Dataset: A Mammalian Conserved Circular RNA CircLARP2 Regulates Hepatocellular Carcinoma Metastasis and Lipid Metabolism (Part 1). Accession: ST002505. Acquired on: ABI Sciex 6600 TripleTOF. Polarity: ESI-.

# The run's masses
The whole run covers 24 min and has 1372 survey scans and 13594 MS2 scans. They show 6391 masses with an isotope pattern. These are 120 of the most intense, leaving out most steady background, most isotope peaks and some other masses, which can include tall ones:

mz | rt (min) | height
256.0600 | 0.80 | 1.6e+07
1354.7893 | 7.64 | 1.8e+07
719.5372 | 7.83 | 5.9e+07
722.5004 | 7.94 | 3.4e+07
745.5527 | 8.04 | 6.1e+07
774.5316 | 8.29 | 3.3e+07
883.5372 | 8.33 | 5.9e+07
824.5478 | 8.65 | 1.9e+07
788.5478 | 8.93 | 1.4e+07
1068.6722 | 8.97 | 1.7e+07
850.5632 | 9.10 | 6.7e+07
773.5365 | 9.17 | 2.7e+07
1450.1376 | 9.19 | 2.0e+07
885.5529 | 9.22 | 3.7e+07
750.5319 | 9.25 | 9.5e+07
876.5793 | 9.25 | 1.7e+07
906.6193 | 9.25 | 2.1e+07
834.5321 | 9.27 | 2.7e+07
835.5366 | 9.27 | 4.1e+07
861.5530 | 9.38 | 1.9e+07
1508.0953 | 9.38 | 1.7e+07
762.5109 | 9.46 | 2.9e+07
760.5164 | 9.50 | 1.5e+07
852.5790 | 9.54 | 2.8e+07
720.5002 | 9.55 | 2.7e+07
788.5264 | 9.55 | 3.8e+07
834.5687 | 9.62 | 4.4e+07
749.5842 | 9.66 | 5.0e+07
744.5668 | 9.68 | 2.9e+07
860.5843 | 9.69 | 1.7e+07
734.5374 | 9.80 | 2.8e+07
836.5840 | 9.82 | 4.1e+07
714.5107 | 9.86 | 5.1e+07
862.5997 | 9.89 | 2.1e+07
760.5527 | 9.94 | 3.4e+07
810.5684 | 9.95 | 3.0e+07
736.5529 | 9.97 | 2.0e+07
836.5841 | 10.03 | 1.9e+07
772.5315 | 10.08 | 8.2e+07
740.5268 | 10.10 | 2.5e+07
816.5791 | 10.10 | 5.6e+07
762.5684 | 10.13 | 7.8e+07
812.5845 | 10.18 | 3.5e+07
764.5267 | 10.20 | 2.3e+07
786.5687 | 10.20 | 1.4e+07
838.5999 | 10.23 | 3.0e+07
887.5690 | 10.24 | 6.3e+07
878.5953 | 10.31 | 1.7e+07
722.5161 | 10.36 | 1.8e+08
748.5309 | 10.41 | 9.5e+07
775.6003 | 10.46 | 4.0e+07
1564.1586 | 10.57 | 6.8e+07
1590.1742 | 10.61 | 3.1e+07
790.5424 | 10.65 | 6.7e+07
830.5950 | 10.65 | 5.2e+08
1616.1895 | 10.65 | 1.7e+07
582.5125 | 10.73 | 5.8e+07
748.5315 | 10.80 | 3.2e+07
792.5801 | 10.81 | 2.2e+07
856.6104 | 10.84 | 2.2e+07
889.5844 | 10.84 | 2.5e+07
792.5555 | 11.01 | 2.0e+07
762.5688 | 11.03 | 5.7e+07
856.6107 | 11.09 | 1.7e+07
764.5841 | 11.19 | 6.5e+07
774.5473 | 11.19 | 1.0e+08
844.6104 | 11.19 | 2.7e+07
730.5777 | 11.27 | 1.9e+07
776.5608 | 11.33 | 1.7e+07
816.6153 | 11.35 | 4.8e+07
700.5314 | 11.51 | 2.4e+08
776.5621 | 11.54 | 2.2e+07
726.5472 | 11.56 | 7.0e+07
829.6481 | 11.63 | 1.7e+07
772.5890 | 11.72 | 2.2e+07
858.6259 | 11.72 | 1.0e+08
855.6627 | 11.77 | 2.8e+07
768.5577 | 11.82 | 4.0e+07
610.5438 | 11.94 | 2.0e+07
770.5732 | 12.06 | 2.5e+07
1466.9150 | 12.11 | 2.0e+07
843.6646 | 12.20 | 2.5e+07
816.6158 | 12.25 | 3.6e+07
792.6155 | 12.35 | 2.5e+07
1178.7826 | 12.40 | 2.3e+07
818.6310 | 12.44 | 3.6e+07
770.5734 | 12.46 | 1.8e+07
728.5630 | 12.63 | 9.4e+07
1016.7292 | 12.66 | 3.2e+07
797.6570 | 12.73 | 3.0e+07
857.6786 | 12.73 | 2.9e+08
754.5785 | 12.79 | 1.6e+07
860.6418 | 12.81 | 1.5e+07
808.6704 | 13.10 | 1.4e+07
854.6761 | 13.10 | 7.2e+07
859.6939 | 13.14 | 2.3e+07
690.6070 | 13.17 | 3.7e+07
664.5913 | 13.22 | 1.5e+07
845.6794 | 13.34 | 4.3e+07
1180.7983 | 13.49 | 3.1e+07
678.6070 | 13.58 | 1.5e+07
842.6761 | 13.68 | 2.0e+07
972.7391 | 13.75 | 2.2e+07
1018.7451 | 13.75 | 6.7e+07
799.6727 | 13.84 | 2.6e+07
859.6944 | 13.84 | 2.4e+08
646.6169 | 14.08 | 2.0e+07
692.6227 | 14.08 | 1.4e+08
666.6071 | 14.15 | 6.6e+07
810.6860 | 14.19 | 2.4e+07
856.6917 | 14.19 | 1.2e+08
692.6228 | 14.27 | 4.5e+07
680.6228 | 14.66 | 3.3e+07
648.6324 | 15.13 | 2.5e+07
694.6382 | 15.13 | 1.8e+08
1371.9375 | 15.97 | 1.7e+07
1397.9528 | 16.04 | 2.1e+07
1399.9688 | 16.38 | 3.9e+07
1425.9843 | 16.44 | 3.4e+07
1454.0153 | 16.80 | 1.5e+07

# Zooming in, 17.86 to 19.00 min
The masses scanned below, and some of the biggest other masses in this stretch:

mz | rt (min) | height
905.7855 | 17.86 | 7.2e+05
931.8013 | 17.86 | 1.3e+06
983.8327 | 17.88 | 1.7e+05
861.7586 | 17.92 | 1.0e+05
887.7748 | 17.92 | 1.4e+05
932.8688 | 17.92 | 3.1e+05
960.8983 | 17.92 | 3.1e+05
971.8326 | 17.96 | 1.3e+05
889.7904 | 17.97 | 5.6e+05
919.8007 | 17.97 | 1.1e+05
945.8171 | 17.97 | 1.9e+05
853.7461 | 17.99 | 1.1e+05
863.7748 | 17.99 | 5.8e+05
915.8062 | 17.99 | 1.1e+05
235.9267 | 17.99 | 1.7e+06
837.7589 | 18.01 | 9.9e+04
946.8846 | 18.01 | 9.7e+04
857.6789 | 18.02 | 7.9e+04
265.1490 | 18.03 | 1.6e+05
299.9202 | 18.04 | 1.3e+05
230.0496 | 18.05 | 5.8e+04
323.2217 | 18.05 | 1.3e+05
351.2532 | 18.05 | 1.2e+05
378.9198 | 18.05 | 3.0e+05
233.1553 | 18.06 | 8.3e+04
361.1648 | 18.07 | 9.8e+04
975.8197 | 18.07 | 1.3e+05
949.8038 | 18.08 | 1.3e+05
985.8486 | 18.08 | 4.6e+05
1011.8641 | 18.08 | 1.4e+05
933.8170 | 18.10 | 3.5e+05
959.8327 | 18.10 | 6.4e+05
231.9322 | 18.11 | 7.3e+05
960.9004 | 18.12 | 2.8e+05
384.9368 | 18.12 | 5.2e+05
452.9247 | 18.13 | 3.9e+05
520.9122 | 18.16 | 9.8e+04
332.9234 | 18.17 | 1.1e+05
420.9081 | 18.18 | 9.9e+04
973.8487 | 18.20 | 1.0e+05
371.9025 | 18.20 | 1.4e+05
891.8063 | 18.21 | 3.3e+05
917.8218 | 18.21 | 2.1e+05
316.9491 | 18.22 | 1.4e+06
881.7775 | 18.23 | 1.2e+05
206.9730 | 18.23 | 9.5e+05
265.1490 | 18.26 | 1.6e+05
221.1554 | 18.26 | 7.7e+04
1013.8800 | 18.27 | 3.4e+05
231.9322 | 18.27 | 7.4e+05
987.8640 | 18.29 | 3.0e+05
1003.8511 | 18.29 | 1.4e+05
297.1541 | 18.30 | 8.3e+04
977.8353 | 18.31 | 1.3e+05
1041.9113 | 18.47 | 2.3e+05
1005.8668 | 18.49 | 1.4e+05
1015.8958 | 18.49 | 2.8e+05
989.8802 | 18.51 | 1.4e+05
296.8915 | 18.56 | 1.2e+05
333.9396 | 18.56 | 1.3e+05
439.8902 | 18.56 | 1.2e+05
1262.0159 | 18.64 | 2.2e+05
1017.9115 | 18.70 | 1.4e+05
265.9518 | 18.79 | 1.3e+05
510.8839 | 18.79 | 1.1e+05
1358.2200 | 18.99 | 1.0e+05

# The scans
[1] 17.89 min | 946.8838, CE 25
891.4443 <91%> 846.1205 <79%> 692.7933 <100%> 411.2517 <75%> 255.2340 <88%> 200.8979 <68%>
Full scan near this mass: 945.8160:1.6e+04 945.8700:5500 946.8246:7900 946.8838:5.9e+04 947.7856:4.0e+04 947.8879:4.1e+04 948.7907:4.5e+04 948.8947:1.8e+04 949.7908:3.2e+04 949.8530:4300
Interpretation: Composition C60H116NO6-; not identified further. This scan alone may not settle the call.

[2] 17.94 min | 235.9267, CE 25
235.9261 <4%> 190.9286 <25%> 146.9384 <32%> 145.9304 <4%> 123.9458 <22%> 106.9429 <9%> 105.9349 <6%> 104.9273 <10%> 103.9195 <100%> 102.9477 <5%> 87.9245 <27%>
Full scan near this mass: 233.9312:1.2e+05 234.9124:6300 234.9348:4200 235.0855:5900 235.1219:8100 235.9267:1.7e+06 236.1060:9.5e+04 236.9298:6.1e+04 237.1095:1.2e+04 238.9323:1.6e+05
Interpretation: Reads as inorganic or metal-containing ion. (p = 0.80)

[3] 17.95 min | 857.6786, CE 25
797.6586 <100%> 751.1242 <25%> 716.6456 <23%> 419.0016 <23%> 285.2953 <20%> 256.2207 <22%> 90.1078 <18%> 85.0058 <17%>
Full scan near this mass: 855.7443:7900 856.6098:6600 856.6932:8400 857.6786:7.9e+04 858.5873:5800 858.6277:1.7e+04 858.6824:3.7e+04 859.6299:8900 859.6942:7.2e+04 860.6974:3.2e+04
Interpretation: Likely the lipid SM 41:2;O2 (C46H91N2O6P, [M+CH3COO]-). (p = 0.71).
Fragment ions: 797.6586: C46H90N2O6P- (loss of C2H4O2); 85.0058: H6O3P-

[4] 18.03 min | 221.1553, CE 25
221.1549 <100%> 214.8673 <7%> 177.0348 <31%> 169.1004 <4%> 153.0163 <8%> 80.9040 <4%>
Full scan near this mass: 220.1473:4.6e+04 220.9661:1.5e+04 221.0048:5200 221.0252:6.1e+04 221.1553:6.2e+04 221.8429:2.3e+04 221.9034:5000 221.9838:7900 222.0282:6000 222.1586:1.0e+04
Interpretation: Composition C14H21O2-; not identified further. Possibly formed in the source. The spectrum may be mixed.

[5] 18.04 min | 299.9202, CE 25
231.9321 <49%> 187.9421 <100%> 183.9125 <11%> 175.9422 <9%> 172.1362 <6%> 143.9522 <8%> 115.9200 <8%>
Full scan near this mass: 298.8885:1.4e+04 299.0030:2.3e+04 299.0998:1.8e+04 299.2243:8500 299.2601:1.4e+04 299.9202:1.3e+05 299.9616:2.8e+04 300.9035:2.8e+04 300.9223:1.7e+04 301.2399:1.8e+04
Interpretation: Reads as inorganic or metal-containing ion. (p = 0.80)

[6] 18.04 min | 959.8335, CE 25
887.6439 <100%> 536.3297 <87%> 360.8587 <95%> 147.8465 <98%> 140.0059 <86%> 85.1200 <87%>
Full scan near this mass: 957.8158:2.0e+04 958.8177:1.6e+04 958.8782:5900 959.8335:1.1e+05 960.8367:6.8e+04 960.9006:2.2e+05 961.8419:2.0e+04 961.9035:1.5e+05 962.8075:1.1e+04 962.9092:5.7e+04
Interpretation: Best ion formula, uncertain: C60H111O8-. This scan alone may not settle the call. Much of the strong signal is not assigned to this ion.

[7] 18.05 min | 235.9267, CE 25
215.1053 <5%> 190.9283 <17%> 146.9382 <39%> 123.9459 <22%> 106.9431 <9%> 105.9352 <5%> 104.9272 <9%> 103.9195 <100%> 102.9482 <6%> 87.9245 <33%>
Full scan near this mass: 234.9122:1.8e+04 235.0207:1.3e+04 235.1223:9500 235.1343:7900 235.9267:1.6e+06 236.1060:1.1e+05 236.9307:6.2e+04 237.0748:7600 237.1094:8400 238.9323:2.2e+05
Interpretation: Reads as inorganic or metal-containing ion. (p = 0.80)

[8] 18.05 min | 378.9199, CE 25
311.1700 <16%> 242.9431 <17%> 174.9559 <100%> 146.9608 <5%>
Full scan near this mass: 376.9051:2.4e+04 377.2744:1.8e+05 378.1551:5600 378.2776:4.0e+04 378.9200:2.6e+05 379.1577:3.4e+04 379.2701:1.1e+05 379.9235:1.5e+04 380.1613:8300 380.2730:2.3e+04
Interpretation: Reads as inorganic or metal-containing ion. (p = 0.80)

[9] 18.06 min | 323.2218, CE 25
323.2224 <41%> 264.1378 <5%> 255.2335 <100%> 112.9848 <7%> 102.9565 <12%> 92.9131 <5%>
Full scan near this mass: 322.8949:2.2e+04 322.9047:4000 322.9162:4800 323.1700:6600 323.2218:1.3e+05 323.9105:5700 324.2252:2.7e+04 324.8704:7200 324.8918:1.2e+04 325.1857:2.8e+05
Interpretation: Best ion formula, uncertain: C17H32NaO4-. Another ion of the same compound would help confirm this. (p = 0.80).
Fragment ions: 323.2224: C17H32NaO4- (precursor); 255.2335: C16H31O2- (loss of CHNaO2)

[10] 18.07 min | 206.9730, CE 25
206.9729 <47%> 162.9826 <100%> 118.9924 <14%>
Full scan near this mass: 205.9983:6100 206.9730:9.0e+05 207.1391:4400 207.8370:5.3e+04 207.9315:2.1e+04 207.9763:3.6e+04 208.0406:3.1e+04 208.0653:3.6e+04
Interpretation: Reads as inorganic or metal-containing ion. This scan alone may not settle the call. (p = 0.78)

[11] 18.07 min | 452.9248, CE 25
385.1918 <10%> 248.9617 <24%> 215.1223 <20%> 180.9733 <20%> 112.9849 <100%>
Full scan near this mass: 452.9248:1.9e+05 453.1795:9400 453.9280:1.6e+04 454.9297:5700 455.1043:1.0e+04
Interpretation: Reads as inorganic or metal-containing ion. (p = 0.80)

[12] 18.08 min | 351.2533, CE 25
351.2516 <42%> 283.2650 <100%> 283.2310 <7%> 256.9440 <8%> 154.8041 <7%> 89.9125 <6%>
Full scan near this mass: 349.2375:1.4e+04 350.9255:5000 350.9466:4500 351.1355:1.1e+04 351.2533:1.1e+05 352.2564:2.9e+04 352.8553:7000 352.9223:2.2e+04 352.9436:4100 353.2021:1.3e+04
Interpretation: Best ion formula, uncertain: C19H36NaO4-. Another ion of the same compound would help confirm this. (p = 0.68).
Fragment ions: 351.2516: C19H36NaO4- (precursor); 283.2650: C18H35O2- (loss of CHNaO2)

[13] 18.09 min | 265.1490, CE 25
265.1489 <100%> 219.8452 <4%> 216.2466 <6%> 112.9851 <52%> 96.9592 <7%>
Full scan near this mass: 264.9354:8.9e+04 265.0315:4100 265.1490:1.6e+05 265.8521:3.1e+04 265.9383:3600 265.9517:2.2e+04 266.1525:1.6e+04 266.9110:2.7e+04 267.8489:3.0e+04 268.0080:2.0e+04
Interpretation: Best ion formula, uncertain: C12H25O4S-.

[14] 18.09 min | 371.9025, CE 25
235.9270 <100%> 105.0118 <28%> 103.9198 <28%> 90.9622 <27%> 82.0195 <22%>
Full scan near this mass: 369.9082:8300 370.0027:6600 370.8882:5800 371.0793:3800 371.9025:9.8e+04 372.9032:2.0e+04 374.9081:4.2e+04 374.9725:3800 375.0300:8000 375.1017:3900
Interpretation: Reads as inorganic or metal-containing ion. (p = 0.65)

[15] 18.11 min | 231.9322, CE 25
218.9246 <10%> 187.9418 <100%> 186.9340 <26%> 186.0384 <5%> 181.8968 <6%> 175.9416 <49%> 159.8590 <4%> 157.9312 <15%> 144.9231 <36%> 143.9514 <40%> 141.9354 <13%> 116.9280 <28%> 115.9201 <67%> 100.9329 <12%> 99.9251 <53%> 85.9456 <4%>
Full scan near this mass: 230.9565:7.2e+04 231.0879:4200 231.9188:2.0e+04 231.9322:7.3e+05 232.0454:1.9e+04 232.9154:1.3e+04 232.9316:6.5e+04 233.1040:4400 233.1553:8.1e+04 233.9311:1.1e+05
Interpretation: Reads as inorganic or metal-containing ion. (p = 0.80)

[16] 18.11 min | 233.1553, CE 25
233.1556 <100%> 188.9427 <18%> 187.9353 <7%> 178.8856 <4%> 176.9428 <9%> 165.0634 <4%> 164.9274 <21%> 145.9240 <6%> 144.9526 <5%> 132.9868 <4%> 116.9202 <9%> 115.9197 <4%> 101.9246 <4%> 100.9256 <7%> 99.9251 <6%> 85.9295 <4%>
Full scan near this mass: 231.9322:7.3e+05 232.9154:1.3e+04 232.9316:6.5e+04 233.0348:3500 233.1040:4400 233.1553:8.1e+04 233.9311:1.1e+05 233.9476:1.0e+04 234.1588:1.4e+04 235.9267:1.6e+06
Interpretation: Reads as inorganic or metal-containing ion. (p = 0.80) The spectrum may be mixed.

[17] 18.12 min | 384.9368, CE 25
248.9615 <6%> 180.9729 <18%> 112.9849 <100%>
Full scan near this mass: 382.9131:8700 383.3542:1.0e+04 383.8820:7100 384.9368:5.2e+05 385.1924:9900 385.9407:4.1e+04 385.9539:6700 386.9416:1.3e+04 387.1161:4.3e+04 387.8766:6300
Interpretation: Likely salt cluster ion: C6O6F9Na2-. (p = 0.96)

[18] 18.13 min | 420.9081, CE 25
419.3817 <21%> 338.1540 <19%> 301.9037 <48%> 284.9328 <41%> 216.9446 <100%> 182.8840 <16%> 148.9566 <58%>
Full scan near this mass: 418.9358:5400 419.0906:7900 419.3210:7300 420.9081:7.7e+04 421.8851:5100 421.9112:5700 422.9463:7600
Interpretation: Reads as inorganic or metal-containing ion. (p = 0.80)

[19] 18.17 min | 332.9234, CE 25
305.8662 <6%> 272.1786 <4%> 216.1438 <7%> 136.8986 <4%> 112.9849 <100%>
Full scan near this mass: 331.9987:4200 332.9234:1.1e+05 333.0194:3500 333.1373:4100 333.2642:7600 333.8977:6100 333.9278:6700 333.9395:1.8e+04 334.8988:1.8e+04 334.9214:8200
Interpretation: Reads as inorganic or metal-containing ion. (p = 0.65)

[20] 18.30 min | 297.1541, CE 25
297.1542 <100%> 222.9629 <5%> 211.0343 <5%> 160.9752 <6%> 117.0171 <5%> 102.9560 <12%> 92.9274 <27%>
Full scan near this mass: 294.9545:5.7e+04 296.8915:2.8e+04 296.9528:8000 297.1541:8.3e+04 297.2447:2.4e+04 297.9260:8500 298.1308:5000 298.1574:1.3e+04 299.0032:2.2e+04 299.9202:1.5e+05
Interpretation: Reads as inorganic or metal-containing ion. (p = 0.80)

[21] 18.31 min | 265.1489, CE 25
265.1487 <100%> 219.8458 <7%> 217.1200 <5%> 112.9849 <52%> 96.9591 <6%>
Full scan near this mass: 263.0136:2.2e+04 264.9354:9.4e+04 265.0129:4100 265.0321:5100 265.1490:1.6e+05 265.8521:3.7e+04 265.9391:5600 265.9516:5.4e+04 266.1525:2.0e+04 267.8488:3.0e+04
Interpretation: Best ion formula, uncertain: C12H25O4S-.

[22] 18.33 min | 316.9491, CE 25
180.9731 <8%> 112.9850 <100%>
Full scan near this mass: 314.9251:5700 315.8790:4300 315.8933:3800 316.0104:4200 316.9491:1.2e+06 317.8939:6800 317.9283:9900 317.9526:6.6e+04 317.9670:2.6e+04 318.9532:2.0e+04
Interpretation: Likely salt cluster ion: C5HO6F6Na2-. (p = 0.95)

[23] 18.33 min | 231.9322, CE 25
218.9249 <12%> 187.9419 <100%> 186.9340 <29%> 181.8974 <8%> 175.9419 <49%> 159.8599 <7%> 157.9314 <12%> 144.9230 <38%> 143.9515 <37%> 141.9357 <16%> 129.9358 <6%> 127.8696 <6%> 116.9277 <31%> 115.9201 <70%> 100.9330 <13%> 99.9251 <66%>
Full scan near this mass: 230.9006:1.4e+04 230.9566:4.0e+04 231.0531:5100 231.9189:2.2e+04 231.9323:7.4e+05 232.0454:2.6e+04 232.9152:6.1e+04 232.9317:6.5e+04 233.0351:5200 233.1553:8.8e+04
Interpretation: Reads as inorganic or metal-containing ion. (p = 0.80)

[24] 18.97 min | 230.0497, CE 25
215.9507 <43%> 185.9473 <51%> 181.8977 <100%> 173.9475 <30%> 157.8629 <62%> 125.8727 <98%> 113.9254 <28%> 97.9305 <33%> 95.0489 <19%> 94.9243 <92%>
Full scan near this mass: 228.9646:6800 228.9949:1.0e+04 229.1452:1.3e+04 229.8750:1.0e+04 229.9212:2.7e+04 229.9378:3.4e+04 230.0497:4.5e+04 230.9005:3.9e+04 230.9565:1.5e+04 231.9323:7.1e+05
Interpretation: Reads as inorganic or metal-containing ion. (p = 0.80) The spectrum may be mixed.

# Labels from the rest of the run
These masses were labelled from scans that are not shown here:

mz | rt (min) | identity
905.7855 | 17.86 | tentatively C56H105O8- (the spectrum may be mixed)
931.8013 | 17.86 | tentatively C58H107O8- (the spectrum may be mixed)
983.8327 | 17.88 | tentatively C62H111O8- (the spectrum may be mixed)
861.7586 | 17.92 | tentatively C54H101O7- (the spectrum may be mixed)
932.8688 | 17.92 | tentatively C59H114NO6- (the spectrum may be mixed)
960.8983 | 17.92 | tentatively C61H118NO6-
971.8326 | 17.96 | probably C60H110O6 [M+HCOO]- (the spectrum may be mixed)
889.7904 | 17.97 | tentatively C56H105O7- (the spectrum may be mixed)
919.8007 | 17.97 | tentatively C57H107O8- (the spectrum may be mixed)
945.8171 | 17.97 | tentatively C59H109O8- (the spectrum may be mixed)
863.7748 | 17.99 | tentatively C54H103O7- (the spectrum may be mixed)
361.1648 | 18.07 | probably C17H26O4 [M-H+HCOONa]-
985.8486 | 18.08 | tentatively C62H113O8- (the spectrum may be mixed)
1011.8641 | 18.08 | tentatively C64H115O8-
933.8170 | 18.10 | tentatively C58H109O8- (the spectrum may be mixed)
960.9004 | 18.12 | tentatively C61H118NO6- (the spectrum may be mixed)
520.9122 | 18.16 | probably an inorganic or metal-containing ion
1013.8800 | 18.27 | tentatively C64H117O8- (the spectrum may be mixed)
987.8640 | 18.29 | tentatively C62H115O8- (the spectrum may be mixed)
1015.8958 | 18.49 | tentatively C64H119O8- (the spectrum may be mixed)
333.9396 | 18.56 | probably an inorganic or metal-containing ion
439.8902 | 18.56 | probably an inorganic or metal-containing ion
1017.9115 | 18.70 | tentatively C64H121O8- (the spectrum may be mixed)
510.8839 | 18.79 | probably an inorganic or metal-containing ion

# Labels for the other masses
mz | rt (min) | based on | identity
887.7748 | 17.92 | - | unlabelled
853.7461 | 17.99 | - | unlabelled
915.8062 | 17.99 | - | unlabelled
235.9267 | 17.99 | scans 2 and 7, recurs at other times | probably an inorganic or metal-containing ion (perhaps background, or a peak's tail)
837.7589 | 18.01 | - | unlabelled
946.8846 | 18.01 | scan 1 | probably C60H116NO6-
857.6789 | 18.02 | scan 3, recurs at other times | likely SM 41:2;O2, C46H91N2O6P [M+CH3COO]- (perhaps background, or a peak's tail)
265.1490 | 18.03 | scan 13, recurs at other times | tentatively C12H25O4S- (perhaps background, or a peak's tail)
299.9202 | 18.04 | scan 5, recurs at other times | probably an inorganic or metal-containing ion (perhaps background, or a peak's tail)
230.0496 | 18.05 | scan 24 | probably an inorganic or metal-containing ion
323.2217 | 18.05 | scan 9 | tentatively C17H32NaO4-
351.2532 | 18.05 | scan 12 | tentatively C19H36NaO4-
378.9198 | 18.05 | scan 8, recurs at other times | probably an inorganic or metal-containing ion (perhaps background, or a peak's tail)
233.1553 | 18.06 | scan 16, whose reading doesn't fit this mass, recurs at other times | unlabelled (perhaps background, or a peak's tail)
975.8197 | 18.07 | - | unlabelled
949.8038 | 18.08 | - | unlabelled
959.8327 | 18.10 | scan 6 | tentatively C60H111O8- (the spectrum may be mixed)
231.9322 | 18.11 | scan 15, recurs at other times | probably an inorganic or metal-containing ion (perhaps background, or a peak's tail)
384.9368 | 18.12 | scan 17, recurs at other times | probably a salt cluster ion (perhaps background, or a peak's tail)
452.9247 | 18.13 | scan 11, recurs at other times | probably an inorganic or metal-containing ion (perhaps background, or a peak's tail)
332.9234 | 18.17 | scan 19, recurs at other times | probably an inorganic or metal-containing ion (perhaps background, or a peak's tail)
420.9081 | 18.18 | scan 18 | probably an inorganic or metal-containing ion
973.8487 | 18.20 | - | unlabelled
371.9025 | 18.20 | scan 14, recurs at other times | probably an inorganic or metal-containing ion (perhaps background, or a peak's tail)
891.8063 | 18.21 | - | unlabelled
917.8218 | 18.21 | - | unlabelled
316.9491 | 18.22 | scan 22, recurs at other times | probably a salt cluster ion (perhaps background, or a peak's tail)
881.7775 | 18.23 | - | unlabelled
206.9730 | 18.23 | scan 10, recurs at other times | probably an inorganic or metal-containing ion (perhaps background, or a peak's tail)
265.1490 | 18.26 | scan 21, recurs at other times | tentatively C12H25O4S- (perhaps background, or a peak's tail)
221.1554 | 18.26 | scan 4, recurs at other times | probably C14H21O2- (the spectrum may be mixed) (perhaps background, or a peak's tail)
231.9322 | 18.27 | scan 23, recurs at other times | probably an inorganic or metal-containing ion (perhaps background, or a peak's tail)
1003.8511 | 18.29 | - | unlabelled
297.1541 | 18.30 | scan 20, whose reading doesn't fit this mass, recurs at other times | unlabelled (perhaps background, or a peak's tail)
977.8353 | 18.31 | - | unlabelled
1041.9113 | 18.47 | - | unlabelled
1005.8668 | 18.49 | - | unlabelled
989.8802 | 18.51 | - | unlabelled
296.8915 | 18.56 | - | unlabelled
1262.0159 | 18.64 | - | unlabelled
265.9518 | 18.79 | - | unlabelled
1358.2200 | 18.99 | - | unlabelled